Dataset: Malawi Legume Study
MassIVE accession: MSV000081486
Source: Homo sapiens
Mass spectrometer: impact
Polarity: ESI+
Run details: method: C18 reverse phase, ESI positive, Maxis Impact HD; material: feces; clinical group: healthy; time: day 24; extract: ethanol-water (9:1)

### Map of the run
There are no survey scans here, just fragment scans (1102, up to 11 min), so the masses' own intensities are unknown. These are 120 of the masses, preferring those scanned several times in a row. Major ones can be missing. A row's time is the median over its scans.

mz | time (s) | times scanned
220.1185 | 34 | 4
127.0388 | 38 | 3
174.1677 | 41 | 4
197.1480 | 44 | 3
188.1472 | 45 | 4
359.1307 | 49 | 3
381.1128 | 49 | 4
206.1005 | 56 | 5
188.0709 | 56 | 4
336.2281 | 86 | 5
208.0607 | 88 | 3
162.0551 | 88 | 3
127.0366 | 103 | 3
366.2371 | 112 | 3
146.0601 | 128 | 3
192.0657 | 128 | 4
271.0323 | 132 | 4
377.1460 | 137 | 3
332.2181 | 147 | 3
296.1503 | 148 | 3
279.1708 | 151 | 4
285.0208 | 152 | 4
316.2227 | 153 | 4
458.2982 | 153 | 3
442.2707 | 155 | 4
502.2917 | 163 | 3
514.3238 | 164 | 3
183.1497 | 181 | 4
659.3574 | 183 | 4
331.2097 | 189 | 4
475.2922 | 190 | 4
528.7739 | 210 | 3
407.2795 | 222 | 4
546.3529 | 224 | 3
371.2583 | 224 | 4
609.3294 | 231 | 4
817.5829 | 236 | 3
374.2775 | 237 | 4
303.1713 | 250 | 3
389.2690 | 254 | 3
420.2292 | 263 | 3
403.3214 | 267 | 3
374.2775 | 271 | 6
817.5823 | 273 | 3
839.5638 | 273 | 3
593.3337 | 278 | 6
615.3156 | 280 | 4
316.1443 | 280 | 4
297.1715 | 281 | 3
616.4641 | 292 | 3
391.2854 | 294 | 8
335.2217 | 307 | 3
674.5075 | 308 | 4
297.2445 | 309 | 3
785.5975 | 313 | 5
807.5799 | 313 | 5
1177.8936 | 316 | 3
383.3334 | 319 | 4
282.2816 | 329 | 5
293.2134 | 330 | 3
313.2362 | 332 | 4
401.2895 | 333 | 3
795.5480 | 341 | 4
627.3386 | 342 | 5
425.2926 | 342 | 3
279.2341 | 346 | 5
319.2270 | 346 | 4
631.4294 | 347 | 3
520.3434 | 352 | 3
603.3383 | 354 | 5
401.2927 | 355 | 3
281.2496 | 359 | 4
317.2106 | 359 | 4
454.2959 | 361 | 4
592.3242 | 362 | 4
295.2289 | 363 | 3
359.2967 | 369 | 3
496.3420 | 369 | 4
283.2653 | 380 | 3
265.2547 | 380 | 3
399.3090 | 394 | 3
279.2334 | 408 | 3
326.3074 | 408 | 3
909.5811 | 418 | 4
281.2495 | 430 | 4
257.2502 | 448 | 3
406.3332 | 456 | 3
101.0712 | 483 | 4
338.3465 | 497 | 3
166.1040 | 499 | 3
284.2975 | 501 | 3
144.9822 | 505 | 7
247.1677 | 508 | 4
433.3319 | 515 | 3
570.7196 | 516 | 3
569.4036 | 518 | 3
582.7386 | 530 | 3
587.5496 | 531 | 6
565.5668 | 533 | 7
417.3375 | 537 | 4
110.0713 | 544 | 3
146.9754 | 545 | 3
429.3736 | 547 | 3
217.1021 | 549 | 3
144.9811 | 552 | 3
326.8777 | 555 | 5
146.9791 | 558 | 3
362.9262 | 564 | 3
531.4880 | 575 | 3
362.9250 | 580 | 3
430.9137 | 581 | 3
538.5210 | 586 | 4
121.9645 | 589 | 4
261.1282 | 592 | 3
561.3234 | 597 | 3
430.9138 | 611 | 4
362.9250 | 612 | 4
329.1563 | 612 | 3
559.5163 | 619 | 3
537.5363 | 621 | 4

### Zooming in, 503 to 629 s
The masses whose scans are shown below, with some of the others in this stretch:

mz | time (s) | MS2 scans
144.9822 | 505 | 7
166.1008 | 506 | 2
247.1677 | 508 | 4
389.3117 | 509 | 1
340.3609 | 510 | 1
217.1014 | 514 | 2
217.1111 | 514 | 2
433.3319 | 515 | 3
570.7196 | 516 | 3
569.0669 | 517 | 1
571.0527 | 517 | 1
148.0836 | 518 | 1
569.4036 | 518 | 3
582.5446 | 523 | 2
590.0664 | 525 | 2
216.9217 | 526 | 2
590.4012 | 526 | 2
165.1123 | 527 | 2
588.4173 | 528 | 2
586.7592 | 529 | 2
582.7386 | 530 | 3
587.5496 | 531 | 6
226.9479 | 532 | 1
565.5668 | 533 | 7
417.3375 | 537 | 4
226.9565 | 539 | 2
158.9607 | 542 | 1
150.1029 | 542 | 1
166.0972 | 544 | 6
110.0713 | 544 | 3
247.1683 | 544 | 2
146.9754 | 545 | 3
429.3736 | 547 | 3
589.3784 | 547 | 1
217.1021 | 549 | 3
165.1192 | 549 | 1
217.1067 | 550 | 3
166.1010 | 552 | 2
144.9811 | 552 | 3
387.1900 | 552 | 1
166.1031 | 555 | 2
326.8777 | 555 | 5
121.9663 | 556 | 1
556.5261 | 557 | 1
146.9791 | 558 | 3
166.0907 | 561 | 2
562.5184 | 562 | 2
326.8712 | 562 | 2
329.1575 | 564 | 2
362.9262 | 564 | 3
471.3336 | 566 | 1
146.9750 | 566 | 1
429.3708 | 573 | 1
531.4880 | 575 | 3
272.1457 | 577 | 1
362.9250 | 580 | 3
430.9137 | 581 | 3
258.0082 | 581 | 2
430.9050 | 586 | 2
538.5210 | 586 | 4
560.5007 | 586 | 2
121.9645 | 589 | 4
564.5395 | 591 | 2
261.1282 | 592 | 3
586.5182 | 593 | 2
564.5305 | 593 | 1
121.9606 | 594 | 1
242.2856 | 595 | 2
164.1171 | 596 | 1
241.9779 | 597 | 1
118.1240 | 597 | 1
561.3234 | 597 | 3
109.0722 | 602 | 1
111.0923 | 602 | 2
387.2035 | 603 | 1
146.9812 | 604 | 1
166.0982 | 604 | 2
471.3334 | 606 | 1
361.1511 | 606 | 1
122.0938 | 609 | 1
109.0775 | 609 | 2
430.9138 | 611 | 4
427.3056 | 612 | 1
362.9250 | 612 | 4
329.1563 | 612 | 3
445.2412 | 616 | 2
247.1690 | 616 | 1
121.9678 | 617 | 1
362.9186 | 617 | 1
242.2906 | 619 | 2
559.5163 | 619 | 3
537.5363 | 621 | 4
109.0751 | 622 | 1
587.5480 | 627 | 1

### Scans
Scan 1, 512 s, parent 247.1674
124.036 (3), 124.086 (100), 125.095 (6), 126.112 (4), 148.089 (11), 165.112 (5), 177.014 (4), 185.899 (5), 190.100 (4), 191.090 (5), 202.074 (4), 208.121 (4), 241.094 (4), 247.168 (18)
Ion formula probably C16H23O2+. Some main peaks are unassigned, so the spectrum may be mixed.

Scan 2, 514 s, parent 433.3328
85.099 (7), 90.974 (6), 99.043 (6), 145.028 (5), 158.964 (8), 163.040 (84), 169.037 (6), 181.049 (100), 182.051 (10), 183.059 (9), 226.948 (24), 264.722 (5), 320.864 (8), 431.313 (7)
Ion formula probably C27H45O4+. Class: Cinnamic acids and derivatives.
Assigned peaks: 85.099 C6H13+; 99.043 C5H7O2+; 145.028 C9H5O2+; 163.040 C9H7O3+; 181.049 C9H9O4+
Chance of each structure for C27H44O4 [M+H]+: octadecyl (E)-3-(3,4-dihydroxyphenyl)prop-2-enoate, CCCCCCCCCCCCCCCCCCOC(=O)C=Cc1ccc(O)c(O)c1, p=0.48; none of these, p=0.52

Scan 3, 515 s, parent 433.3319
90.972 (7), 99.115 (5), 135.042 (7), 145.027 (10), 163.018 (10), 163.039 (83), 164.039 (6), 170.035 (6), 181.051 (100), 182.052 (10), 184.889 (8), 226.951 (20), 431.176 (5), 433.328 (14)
C27H45O4+; most likely C27H44O4 as [M+H]+. No structure assigned. Class: Cinnamic acids and derivatives.
Assigned peaks: 145.027 C9H5O2+; 163.039 C9H7O3+; 181.051 C9H9O4+; 433.328 C27H45O4+ (precursor)
Chance of each structure for C27H44O4 [M+H]+: octadecyl (E)-3-(3,4-dihydroxyphenyl)prop-2-enoate, CCCCCCCCCCCCCCCCCCOC(=O)C=Cc1ccc(O)c(O)c1, p=0.48; none of these, p=0.52

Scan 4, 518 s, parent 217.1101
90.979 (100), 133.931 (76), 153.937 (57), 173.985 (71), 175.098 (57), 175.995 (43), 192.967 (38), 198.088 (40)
Reads as inorganic or metal-containing ion. A better scan would help confirm this.

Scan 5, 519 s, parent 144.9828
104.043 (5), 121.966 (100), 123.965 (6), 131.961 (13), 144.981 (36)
Ion formula probably C5H2N2NaS+. A better scan would help confirm this. Some main peaks are unassigned, so the spectrum may be mixed.

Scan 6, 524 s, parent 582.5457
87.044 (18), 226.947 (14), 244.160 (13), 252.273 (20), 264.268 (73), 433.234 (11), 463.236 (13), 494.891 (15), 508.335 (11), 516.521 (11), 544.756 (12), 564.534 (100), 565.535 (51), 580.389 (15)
A weak lead: Cer 36:1;O3, C36H71NO4, [M+H]+.

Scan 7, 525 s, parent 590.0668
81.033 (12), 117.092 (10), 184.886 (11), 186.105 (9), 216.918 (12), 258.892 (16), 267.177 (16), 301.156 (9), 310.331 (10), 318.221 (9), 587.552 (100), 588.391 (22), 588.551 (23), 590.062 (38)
Reads as inorganic or metal-containing ion. A better scan would help confirm this.

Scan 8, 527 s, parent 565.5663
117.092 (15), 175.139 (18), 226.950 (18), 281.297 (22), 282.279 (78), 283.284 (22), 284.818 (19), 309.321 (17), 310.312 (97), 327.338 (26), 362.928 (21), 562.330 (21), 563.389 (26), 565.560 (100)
Ion formula probably C36H73N2O2+.
Assigned peaks: 117.092 C6H13O2+; 281.297 C18H37N2+; 282.279 C18H36NO+; 310.312 C20H40NO+; 327.338 C20H43N2O+
Chance of each structure for C36H72N2O2 [M+H]+: N-[2-(hexadecanoylamino)ethyl]octadecanamide, CCCCCCCCCCCCCCCCCC(=O)NCCNC(=O)CCCCCCCCCCCCCCC, p=0.35; N-[4-(hexadecanoylamino)butyl]hexadecanamide, CCCCCCCCCCCCCCCC(=O)NCCCCNC(=O)CCCCCCCCCCCCCCC, p=0.06; none of these, p=0.59

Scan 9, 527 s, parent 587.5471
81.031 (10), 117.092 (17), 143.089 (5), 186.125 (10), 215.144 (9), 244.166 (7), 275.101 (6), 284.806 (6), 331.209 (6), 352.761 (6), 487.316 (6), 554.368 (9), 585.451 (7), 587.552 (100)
Ion formula probably C36H72N2NaO2+. Another ion of the same compound would help confirm this.

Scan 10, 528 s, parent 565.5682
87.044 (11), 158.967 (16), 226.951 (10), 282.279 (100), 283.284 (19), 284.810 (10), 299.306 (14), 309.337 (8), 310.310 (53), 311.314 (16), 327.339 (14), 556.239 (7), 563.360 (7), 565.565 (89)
Likely N-[2-(hexadecanoylamino)ethyl]octadecanamide, CCCCCCCCCCCCCCCCCC(=O)NCCNC(=O)CCCCCCCCCCCCCCC or a close isomer (C36H72N2O2, [M+H]+). Class: Fatty Acyls. A better scan would help confirm this.
Assigned peaks: 87.044 C4H7O2+; 282.279 C18H36NO+; 299.306 C18H39N2O+; 310.310 C20H40NO+; 327.339 C20H43N2O+; 565.565 C36H73N2O2+ (precursor)

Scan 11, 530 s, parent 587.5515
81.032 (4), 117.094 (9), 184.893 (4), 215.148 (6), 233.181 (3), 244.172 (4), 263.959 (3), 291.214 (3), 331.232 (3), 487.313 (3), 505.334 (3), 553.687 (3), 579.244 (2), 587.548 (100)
Elutes with scan 10, and the two masses fit one molecule, C36H72N2O2, as [M+H]+ there and [M+Na]+ here. The ion is then C36H72N2NaO2+.

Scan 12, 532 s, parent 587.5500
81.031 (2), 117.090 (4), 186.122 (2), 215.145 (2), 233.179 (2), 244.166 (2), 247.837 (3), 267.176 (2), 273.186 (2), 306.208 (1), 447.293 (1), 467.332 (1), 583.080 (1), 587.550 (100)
Elutes with scan 10, and the two masses fit one molecule, C36H72N2O2, as [M+H]+ there and [M+Na]+ here. The ion is then C36H72N2NaO2+.

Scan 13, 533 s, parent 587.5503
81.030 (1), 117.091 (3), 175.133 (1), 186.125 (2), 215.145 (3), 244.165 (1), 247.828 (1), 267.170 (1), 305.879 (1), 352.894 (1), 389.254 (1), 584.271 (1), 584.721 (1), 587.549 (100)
Comes out with scan 10, and the two masses fit one molecule, C36H72N2O2, as [M+H]+ there and [M+Na]+ here. So this ion is probably C36H72N2NaO2+.

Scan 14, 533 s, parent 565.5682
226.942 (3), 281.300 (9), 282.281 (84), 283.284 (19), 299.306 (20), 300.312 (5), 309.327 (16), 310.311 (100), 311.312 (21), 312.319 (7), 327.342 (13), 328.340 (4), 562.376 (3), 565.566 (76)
Likely N-[2-(hexadecanoylamino)ethyl]octadecanamide, CCCCCCCCCCCCCCCCCC(=O)NCCNC(=O)CCCCCCCCCCCCCCC or a close isomer (C36H72N2O2, [M+H]+).
Assigned peaks: 282.281 C18H36NO+; 299.306 C18H39N2O+; 309.327 C20H41N2+; 310.311 C20H40NO+; 565.566 C36H73N2O2+ (precursor)

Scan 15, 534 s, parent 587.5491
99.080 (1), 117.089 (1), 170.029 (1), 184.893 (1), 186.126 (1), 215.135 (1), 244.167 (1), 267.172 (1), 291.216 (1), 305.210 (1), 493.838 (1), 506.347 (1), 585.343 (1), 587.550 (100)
Appears at about the same time as scan 10, and the two masses fit one molecule, C36H72N2O2, as [M+H]+ there and [M+Na]+ here. So this ion is probably C36H72N2NaO2+.

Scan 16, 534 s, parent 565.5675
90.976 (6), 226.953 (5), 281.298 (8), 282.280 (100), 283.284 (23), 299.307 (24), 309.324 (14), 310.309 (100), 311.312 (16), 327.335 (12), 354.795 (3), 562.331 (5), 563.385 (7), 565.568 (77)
Likely N-[2-(hexadecanoylamino)ethyl]octadecanamide, CCCCCCCCCCCCCCCCCC(=O)NCCNC(=O)CCCCCCCCCCCCCCC or a close isomer (C36H72N2O2, [M+H]+).
Assigned peaks: 281.298 C18H37N2+; 282.280 C18H36NO+; 299.307 C18H39N2O+; 309.324 C20H41N2+; 310.309 C20H40NO+; 327.335 C20H43N2O+; 565.568 C36H73N2O2+ (precursor)

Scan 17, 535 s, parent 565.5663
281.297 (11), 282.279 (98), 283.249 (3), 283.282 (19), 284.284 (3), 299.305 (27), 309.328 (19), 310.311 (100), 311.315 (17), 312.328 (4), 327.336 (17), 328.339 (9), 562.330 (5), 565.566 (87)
Likely N-[2-(hexadecanoylamino)ethyl]octadecanamide, CCCCCCCCCCCCCCCCCC(=O)NCCNC(=O)CCCCCCCCCCCCCCC or a close isomer (C36H72N2O2, [M+H]+).
Assigned peaks: 281.297 C18H37N2+; 282.279 C18H36NO+; 299.305 C18H39N2O+; 309.328 C20H41N2+; 310.311 C20H40NO+; 312.328 C20H42NO+; 327.336 C20H43N2O+; 565.566 C36H73N2O2+ (precursor)

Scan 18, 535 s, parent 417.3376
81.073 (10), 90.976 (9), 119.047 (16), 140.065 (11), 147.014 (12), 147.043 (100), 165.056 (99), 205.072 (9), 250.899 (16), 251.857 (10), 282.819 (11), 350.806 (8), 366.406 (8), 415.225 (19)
Ion formula probably C27H45O3+.
Assigned peaks: 119.047 C8H7O+; 147.043 C9H7O2+; 165.056 C9H9O3+
Chance of each structure for C27H44O3 [M+H]+: 3-(4-octadecoxyphenyl)prop-2-enoic acid, CCCCCCCCCCCCCCCCCCOc1ccc(C=CC(=O)O)cc1, p=0.14; ethyl (E)-3-(4-hexadecoxyphenyl)prop-2-enoate, CCCCCCCCCCCCCCCCOc1ccc(C=CC(=O)OCC)cc1, p=0.03; Octadecyl cis-p-coumarate, CCCCCCCCCCCCCCCCCCOC(=O)C=Cc1ccc(O)cc1, p=0.03; none of these, p=0.80

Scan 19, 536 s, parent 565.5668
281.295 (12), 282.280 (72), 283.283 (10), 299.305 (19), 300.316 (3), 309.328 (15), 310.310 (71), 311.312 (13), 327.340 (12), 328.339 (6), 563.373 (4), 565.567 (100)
Likely N-[2-(hexadecanoylamino)ethyl]octadecanamide, CCCCCCCCCCCCCCCCCC(=O)NCCNC(=O)CCCCCCCCCCCCCCC or a close isomer (C36H72N2O2, [M+H]+). Class: Fatty Acyls.
Assigned peaks: 281.295 C18H37N2+; 282.280 C18H36NO+; 299.305 C18H39N2O+; 309.328 C20H41N2+; 310.310 C20H40NO+; 327.340 C20H43N2O+; 565.567 C36H73N2O2+ (precursor)

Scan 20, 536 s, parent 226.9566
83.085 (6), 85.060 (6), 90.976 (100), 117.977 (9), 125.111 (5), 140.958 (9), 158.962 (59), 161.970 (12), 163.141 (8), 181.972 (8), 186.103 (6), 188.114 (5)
Reads as salt cluster ion (C3HO4F3Na3+).

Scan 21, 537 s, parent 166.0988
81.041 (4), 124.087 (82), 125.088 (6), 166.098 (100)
C8H12N3O+; most likely C8H11N3O as [M+H]+. No structure assigned.
Assigned peaks: 124.087 C6H10N3+ (loss of C2H2O); 166.098 C8H12N3O+ (precursor)
Chance of each structure for C8H11N3O [M+H]+: CC(=O)Nc1ccc(C)c(N)n1 (in silico), p=0.08; N-(2,4-diaminophenyl)acetamide, CC(=O)Nc1ccc(N)cc1N, p=0.08; CC(=O)Nc1nc(N)ccc1C (in silico), p=0.04; CC(=O)Nc1cc(C)cc(N)n1 (in silico), p=0.04; none of these, p=0.76

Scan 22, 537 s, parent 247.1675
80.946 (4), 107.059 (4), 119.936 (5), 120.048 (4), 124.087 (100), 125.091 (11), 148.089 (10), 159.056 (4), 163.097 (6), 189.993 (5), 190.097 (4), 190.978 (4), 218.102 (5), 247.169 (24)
Ion formula probably C16H23O2+.

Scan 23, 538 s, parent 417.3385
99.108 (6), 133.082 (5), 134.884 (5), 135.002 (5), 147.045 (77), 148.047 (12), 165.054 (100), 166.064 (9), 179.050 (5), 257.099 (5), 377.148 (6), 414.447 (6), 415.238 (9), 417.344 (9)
Ion formula probably C27H45O3+. A better scan would help confirm this.
Assigned peaks: 147.045 C9H7O2+; 165.054 C9H9O3+

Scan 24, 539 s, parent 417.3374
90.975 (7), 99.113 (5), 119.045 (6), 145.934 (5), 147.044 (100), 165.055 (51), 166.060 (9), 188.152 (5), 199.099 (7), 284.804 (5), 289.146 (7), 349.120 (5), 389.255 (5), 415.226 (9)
Ion formula probably C27H45O3+. A better scan would help confirm this.
Assigned peaks: 147.044 C9H7O2+; 165.055 C9H9O3+
Chance of each structure for C27H44O3 [M+H]+: 3-(4-octadecoxyphenyl)prop-2-enoic acid, CCCCCCCCCCCCCCCCCCOc1ccc(C=CC(=O)O)cc1, p=0.11; Octadecyl cis-p-coumarate, CCCCCCCCCCCCCCCCCCOC(=O)C=Cc1ccc(O)cc1, p=0.05; none of these, p=0.84

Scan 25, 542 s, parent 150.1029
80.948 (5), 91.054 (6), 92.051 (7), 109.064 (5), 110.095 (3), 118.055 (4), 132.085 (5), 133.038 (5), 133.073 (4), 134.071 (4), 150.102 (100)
C8H12N3+; most likely C8H11N3 as [M+H]+. No structure assigned.
Assigned peaks: 91.054 C7H7+ (loss of CH5N3); 92.051 C6H6N+ (loss of C2H6N2); 110.095 C7H12N+ (loss of CN2); 134.071 C7H8N3+ (loss of CH4); 150.102 C8H12N3+ (precursor)
Chance of each structure for C8H11N3 [M+H]+: 2-benzylguanidine, NC(N)=NCc1ccccc1, p=0.28; none of these, p=0.72

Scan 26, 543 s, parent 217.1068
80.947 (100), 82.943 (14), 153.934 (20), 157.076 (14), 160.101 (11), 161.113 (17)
Reads as inorganic or metal-containing ion. A better scan would help confirm this.

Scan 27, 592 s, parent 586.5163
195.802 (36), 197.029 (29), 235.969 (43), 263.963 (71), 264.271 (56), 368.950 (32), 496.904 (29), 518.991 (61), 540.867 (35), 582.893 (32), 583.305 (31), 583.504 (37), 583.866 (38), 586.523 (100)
The ion is C36H69NNaO3+. Another ion of the same compound would help confirm this. Some main peaks are unassigned, so the spectrum may be mixed.

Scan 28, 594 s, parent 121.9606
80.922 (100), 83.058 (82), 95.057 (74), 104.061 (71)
Reads as inorganic or metal-containing ion. A better scan would help confirm this.

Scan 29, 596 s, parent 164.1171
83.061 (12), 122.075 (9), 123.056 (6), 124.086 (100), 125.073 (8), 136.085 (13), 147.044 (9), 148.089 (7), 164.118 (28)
Ion formula probably C9H14N3+. A better scan would help confirm this.
Assigned peaks: 83.061 C4H7N2+ (loss of C5H7N); 124.086 C6H10N3+ (loss of C3H4); 164.118 C9H14N3+ (precursor)

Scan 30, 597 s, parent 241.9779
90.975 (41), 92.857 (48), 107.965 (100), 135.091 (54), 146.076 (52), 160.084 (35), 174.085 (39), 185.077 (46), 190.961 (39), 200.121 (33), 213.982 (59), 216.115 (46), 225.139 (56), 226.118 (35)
Ion formula probably C10H6Cl2NO2+. A better scan would help confirm this.

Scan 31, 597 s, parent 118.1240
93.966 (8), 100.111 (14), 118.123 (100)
Ion formula probably C6H16NO+. Another ion of the same compound would help confirm this.
Assigned peaks: 100.111 C6H14N+ (loss of H2O); 118.123 C6H16NO+ (precursor)

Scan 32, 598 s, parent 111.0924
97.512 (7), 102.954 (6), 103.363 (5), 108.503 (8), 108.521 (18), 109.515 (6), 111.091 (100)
Ion formula probably C6H11N2+. A better scan would help confirm this.

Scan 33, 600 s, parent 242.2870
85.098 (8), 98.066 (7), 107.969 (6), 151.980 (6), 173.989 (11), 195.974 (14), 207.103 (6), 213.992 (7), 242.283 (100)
Ion formula probably C16H36N+. A better scan would help confirm this.

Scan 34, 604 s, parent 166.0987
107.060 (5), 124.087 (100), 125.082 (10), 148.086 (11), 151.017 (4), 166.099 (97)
C8H12N3O+; most likely C8H11N3O as [M+H]+. No structure assigned.
Assigned peaks: 107.060 C6H7N2+ (loss of C2H5NO); 124.087 C6H10N3+ (loss of C2H2O); 148.086 C8H10N3+ (loss of H2O); 166.099 C8H12N3O+ (precursor)
Chance of each structure for C8H11N3O [M+H]+: N-(2,4-diaminophenyl)acetamide, CC(=O)Nc1ccc(N)cc1N, p=0.06; CC(=O)Nc1ccc(C)c(N)n1 (in silico), p=0.05; CC(=O)Nc1nc(N)ccc1C (in silico), p=0.04; CC(=O)Nc1cc(C)cc(N)n1 (in silico), p=0.04; none of these, p=0.81

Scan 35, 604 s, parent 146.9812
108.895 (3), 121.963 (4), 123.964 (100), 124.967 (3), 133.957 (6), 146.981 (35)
Reads as inorganic or metal-containing ion.

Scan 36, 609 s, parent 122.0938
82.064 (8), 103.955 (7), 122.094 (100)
Ion formula probably C6H13NNa+. Another ion of the same compound would help confirm this.

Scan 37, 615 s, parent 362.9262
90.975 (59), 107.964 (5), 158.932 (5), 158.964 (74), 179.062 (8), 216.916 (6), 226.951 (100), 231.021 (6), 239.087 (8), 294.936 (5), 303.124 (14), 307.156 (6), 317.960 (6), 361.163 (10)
Reads as salt cluster ion.

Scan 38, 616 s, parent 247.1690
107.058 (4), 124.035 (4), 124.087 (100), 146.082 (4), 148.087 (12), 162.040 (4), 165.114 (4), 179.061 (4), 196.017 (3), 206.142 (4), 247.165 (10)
Ion formula probably C16H23O2+.

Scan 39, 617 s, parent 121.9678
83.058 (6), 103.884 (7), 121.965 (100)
Reads as inorganic or metal-containing ion. A better scan would help confirm this.

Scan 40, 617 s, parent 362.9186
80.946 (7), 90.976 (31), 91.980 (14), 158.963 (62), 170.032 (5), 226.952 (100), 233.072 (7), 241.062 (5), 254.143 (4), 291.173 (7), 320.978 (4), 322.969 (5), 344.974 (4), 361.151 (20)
Reads as inorganic or metal-containing ion.

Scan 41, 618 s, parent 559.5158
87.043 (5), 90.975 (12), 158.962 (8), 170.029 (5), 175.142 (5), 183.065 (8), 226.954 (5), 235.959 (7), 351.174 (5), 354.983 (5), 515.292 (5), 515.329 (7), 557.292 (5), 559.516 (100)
Ion formula probably C34H68N2NaO2+. Another ion of the same compound would help confirm this.

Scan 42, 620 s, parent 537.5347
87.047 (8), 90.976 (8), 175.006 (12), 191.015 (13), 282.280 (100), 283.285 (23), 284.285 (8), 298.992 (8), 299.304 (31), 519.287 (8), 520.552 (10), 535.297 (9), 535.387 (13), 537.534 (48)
C34H69N2O2+; most likely C34H68N2O2 as [M+H]+. No structure assigned. A better scan would help confirm this.
Assigned peaks: 282.280 C18H36NO+; 299.304 C18H39N2O+; 537.534 C34H69N2O2+ (precursor)
Chance of each structure for C34H68N2O2 [M+H]+: N-[2-(hexadecanoylamino)ethyl]hexadecanamide, CCCCCCCCCCCCCCCC(=O)NCCNC(=O)CCCCCCCCCCCCCCC, p=0.18; 2-hexyl-N-[2-(2-hexyldecanoylamino)ethyl]decanamide, CCCCCCCCC(CCCCCC)C(=O)NCCNC(=O)C(CCCCCC)CCCCCCCC, p=0.04; none of these, p=0.78

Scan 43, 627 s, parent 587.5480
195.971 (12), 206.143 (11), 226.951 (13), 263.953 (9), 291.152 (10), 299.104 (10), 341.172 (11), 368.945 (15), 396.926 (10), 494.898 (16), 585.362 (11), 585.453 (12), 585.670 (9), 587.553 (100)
Ion formula probably C36H72N2NaO2+. Another ion of the same compound would help confirm this.

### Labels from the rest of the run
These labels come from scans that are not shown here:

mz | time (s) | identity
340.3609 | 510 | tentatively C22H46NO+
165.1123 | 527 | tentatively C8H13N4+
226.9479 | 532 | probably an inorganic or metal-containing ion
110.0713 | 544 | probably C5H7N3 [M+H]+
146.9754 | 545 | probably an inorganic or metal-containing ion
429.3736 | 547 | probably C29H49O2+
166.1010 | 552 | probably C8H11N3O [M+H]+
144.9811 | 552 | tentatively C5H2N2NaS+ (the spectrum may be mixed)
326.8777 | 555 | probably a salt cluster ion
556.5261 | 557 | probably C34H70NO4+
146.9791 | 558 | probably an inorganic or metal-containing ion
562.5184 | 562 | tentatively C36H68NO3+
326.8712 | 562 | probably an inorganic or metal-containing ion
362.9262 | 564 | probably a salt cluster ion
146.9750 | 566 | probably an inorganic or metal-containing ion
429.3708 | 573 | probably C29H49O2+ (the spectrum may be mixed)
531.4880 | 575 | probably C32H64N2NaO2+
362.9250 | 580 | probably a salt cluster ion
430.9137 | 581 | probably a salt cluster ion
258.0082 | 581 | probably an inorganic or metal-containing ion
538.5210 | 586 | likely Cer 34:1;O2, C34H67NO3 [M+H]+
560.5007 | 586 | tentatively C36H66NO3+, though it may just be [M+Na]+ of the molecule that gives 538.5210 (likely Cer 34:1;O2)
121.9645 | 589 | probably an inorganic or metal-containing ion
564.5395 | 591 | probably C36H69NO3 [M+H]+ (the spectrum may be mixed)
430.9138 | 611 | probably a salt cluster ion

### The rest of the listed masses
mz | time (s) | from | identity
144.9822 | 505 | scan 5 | tentatively C5H2N2NaS+ (the spectrum may be mixed)
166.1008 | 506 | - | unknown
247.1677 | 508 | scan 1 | tentatively C16H23O2+ (the spectrum may be mixed)
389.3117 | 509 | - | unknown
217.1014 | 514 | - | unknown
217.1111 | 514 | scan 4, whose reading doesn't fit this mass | unknown
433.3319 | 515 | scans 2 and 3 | probably C27H44O4 [M+H]+
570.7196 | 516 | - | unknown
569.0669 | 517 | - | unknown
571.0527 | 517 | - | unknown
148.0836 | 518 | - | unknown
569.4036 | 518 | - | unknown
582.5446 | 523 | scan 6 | tentatively Cer 36:1;O3, C36H71NO4 [M+H]+
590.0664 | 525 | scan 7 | probably an inorganic or metal-containing ion
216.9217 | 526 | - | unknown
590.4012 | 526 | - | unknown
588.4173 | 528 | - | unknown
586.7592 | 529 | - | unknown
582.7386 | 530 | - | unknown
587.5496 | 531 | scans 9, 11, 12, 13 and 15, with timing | probably [M+Na]+ of the molecule that gives 565.5668 (likely N-[2-(hexadecanoylamino)ethyl]octadecanamide or an isomer), usually a lab contaminant
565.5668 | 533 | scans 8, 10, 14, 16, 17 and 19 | likely N-[2-(hexadecanoylamino)ethyl]octadecanamide or an isomer, C36H72N2O2 [M+H]+, usually a lab contaminant
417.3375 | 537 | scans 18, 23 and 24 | tentatively C27H45O3+
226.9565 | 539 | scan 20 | probably a salt cluster ion
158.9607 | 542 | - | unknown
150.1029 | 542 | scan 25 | probably C8H11N3 [M+H]+
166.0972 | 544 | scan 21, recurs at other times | probably C8H11N3O [M+H]+ (perhaps background, or a peak's tail)
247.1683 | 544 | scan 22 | tentatively C16H23O2+
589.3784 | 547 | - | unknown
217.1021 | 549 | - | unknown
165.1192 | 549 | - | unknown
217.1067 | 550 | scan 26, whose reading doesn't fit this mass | unknown
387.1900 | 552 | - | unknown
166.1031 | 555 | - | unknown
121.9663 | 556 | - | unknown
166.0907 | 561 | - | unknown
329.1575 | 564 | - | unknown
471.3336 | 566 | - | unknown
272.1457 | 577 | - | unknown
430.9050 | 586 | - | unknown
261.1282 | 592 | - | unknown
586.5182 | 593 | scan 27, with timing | probably [M+Na]+ of the molecule that gives 564.5395 (C36H69NO3)
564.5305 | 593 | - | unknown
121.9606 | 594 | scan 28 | probably an inorganic or metal-containing ion
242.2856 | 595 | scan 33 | tentatively C16H36N+
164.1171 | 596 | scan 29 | tentatively C9H14N3+
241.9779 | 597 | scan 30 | tentatively C10H6Cl2NO2+
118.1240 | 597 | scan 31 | tentatively C6H16NO+
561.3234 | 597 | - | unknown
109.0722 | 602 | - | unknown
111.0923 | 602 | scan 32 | tentatively C6H11N2+
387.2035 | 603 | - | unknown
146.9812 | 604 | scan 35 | probably an inorganic or metal-containing ion
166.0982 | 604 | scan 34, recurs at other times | probably C8H11N3O [M+H]+ (perhaps background, or a peak's tail)
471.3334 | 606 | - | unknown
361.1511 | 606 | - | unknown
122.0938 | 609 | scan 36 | tentatively C6H13NNa+
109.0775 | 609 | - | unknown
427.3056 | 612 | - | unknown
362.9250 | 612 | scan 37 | probably a salt cluster ion
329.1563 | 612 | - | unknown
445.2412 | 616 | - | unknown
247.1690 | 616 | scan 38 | tentatively C16H23O2+
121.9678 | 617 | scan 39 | probably an inorganic or metal-containing ion
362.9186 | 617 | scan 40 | probably an inorganic or metal-containing ion
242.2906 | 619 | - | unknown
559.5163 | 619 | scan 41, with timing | probably [M+Na]+ of the molecule that gives 537.5363 (C34H68N2O2)
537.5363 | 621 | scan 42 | probably C34H68N2O2 [M+H]+
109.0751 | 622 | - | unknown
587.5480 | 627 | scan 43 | tentatively C36H72N2NaO2+

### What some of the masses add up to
- At 533 s, 2 masses probably come from one molecule, likely N-[2-(hexadecanoylamino)ethyl]octadecanamide or an isomer (C36H72N2O2), usually a lab contaminant: 565.5668 [M+H]+ and 587.5496 [M+Na]+.
- At 591 s, 2 masses probably come from one molecule, C36H69NO3: 564.5395 [M+H]+ and 586.5182 [M+Na]+.
- At 621 s, 2 masses probably come from one molecule, C34H68N2O2: 537.5363 [M+H]+ and 559.5163 [M+Na]+.